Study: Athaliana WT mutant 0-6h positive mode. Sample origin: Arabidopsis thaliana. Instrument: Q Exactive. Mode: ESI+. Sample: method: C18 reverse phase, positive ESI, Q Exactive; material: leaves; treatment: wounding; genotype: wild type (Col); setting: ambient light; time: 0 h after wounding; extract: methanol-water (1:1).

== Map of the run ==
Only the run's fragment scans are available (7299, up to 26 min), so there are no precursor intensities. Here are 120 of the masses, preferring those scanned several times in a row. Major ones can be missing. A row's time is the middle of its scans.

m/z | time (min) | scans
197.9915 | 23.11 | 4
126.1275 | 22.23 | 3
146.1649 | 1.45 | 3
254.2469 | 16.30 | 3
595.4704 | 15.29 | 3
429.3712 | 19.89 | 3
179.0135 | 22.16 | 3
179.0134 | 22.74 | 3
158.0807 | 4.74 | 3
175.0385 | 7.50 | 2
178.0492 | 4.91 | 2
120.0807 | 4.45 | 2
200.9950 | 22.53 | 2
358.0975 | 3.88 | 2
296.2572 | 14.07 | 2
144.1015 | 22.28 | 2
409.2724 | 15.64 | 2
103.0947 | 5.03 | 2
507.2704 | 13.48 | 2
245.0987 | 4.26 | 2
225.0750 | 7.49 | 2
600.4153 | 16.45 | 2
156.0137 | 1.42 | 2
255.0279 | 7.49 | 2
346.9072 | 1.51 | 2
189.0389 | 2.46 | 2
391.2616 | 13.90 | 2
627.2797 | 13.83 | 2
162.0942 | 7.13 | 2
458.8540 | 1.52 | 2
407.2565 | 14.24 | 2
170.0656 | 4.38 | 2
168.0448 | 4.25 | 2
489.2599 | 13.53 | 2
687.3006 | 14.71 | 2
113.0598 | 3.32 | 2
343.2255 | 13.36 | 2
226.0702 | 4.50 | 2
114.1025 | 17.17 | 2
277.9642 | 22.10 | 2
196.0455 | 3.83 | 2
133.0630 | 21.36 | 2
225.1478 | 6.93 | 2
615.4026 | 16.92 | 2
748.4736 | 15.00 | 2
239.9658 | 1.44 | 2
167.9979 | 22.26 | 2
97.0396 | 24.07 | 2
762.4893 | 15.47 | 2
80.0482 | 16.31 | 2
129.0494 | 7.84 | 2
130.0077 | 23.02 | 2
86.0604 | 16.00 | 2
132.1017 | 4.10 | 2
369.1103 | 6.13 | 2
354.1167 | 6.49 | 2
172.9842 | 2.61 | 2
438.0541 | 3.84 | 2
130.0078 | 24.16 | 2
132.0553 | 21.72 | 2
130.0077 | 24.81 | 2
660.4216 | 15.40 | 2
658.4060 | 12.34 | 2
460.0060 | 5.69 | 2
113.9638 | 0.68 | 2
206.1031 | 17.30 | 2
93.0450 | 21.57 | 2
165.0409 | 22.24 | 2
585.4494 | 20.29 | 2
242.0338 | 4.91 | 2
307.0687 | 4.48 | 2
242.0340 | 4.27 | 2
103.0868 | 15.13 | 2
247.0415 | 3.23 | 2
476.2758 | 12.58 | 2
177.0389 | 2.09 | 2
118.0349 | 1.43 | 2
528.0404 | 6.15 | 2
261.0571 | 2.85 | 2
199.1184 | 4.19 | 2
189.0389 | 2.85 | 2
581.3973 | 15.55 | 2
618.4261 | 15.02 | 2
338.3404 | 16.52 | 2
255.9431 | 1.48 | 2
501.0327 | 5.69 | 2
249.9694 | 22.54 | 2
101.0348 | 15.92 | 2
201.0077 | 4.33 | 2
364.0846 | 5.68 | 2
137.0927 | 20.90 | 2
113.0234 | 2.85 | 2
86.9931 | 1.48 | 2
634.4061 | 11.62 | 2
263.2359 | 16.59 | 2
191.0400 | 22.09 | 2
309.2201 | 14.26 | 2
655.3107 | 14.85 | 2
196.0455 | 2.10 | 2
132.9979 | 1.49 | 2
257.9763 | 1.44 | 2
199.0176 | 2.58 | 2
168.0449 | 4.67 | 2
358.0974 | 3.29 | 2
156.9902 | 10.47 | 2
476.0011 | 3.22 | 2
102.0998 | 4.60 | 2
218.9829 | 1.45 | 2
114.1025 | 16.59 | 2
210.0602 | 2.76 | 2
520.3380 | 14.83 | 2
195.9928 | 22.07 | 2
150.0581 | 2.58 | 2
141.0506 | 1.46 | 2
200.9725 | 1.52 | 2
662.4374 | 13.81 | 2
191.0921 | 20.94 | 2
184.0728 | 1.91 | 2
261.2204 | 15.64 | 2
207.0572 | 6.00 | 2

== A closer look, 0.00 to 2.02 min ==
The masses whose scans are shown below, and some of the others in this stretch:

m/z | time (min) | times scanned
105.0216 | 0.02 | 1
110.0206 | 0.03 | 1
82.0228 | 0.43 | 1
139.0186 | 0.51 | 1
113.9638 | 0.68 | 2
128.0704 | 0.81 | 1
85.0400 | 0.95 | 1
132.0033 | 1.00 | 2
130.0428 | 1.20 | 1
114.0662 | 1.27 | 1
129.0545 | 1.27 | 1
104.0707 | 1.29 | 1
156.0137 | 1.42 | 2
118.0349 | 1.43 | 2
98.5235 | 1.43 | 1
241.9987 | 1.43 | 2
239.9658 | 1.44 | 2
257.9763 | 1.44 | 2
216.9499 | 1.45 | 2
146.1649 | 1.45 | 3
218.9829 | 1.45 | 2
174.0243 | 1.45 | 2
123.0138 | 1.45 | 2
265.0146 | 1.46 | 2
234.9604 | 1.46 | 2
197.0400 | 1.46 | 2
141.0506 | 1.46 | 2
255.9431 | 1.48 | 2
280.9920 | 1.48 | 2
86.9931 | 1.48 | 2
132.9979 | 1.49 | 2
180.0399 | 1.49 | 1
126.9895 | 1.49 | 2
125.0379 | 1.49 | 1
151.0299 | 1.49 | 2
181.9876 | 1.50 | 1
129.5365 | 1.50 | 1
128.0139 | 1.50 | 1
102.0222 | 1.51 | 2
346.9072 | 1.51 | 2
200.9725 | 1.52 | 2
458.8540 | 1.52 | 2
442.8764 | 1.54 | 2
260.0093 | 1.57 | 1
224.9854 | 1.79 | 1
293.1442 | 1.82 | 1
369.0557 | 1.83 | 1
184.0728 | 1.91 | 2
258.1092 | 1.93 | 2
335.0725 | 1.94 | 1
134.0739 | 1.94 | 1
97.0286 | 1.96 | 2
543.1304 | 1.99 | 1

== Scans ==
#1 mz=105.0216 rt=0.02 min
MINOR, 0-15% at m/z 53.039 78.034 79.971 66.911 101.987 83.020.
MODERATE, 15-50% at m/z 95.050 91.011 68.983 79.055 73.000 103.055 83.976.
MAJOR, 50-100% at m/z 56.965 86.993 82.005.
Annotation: No annotation.

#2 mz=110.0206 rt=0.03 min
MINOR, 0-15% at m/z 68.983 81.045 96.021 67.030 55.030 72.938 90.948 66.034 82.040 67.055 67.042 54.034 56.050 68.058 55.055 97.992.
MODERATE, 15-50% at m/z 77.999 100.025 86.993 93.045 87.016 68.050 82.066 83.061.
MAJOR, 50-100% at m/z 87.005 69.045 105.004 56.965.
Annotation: Low-mass fragments fit 54.034 C3H4N+.

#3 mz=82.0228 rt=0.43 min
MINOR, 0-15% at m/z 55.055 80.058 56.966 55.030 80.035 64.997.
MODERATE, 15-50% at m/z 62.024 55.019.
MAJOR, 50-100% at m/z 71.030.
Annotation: Unassigned.

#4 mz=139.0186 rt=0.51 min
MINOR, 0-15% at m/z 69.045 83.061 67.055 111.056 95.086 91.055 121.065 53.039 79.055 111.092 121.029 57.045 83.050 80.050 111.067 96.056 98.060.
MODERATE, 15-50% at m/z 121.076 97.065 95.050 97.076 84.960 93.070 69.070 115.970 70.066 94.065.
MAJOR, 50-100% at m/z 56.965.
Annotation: Low-mass fragments fit 57.045 C2H5N2+.

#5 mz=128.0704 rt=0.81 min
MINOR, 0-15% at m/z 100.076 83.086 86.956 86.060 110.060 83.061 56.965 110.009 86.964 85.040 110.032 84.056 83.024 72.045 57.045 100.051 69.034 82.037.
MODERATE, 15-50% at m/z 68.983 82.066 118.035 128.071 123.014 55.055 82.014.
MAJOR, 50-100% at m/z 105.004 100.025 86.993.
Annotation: Precursor loses CO to 100.076, CH2O2 to 82.066. Ion formula probably C6H10NO2+. Some main peaks are unassigned, so the spectrum may be mixed.

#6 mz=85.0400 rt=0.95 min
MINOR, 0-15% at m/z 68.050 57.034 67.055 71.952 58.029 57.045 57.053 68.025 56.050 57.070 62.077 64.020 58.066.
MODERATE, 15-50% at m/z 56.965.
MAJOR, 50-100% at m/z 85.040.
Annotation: Precursor loses HCN to 58.029. Low-mass fragments fit 58.029 C2H4NO+, 57.045 C2H5N2+, 57.034 C3H5O+.

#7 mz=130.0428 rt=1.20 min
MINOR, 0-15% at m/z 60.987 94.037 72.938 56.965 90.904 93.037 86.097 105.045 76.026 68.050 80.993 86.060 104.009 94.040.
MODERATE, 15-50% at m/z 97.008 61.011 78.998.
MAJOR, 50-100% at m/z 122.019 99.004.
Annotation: Low-mass fragments fit 68.050 C4H6N+.

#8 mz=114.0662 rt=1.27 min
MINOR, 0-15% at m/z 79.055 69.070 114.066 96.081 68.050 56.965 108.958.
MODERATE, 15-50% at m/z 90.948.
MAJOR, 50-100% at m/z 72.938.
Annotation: Ion formula probably C4H8N3O+. Some main peaks are unassigned, so the spectrum may be mixed.

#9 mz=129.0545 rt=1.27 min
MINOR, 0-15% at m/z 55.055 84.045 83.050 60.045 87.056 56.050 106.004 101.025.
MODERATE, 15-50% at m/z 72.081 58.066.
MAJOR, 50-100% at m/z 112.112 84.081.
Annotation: Low-mass fragments fit 84.045 C4H6NO+, 83.050 C5H7O+, 60.045 C2H6NO+, 55.055 C4H7+.

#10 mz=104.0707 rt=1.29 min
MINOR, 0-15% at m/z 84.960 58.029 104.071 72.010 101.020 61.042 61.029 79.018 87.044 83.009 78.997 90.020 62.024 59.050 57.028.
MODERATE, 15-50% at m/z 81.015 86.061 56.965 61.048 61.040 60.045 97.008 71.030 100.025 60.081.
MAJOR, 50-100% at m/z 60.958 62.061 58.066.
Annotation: Precursor loses H2O to 86.061, C2H2O to 62.061, CO2 to 60.081, CH2O2 to 58.066. Likely formula C4H9NO2 ([M+H]+, ion C4H10NO2+). Some main peaks are unassigned, so the spectrum may be mixed.

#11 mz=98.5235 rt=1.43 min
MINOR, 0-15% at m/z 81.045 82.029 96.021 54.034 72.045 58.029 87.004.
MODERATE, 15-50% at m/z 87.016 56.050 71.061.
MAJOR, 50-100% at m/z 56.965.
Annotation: Not annotated.

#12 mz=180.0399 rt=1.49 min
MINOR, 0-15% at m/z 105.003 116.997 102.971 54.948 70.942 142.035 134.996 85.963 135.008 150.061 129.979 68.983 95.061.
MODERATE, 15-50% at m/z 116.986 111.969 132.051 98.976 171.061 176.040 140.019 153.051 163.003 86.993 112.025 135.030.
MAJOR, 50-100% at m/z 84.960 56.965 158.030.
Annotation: Low-mass fragments fit 135.030 C5H3N4O+.

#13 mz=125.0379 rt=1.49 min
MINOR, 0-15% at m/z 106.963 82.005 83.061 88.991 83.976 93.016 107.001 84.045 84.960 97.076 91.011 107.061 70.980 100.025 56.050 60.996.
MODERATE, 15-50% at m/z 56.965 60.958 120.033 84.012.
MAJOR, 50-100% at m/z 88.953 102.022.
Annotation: Not annotated.

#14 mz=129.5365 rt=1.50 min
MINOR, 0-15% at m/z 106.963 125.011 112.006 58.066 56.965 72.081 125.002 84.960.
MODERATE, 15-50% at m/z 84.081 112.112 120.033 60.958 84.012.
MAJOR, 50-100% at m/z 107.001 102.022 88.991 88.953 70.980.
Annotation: Unassigned.

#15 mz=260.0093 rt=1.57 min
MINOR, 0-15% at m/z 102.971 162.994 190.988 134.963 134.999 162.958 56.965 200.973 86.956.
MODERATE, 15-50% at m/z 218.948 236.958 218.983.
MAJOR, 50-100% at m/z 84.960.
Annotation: Likely inorganic or metal-containing ion. (p = 0.80)

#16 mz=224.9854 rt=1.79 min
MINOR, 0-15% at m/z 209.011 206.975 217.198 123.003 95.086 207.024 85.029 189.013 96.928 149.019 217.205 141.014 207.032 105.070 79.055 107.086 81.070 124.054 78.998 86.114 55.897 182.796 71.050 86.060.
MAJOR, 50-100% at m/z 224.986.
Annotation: Precursor loses H2O to 206.975.

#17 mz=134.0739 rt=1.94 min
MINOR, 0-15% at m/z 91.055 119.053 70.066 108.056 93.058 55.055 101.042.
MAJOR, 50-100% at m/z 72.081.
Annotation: Low-mass fragments fit 91.055 C7H7+, 72.081 C4H10N+, 70.066 C4H8N+. Ranked ion formulas (unconfirmed): C4H12N3S+, score 0.10.

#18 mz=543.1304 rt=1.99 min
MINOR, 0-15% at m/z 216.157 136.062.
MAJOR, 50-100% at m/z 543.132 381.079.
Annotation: Precursor loses C6H10O5 to 381.079. Ion formula probably C21H28NaO15+. (p = 0.70)

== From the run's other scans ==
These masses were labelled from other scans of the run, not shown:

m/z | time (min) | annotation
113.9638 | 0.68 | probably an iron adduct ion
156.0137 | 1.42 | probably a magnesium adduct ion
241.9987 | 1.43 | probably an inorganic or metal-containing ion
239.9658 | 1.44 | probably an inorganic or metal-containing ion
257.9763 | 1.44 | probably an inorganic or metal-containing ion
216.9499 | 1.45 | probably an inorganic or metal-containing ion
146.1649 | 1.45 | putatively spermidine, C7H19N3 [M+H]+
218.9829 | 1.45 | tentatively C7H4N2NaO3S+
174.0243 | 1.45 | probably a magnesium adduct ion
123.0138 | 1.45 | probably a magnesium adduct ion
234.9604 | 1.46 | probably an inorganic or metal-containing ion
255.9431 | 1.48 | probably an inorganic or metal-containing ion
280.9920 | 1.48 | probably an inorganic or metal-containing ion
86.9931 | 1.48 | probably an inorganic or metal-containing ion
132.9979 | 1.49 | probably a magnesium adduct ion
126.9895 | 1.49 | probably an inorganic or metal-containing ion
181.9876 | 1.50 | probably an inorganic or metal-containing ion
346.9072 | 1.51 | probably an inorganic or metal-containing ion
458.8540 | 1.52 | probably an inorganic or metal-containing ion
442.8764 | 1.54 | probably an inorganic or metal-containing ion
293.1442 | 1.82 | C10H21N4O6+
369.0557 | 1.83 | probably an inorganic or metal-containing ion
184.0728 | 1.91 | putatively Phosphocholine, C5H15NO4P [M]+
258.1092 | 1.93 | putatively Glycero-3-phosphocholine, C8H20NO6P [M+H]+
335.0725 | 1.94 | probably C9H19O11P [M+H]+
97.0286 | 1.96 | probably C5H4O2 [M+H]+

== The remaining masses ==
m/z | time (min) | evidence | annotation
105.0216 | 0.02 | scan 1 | unassigned
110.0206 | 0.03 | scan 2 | unassigned
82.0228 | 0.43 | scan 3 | unassigned
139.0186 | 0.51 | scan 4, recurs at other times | unassigned (perhaps background, or a peak's tail)
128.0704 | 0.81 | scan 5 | tentatively C6H10NO2+ (the spectrum may be mixed)
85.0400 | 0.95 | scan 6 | unassigned
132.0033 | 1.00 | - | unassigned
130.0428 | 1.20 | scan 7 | unassigned
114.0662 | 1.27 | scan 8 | tentatively C4H8N3O+ (the spectrum may be mixed)
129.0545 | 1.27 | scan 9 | unassigned
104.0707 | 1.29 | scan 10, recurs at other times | probably C4H9NO2 [M+H]+ (the spectrum may be mixed) (perhaps background, or a peak's tail)
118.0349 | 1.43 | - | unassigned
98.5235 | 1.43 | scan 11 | unassigned
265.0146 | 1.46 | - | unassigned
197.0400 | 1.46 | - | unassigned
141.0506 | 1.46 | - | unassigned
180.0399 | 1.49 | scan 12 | unassigned
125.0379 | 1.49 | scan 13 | unassigned
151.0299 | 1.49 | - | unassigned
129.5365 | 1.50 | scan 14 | unassigned
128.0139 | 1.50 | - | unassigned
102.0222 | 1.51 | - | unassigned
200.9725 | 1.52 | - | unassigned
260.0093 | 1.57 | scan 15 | probably an inorganic or metal-containing ion
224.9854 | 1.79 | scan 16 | unassigned
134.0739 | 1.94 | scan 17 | unassigned
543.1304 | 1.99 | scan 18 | tentatively C21H28NaO15+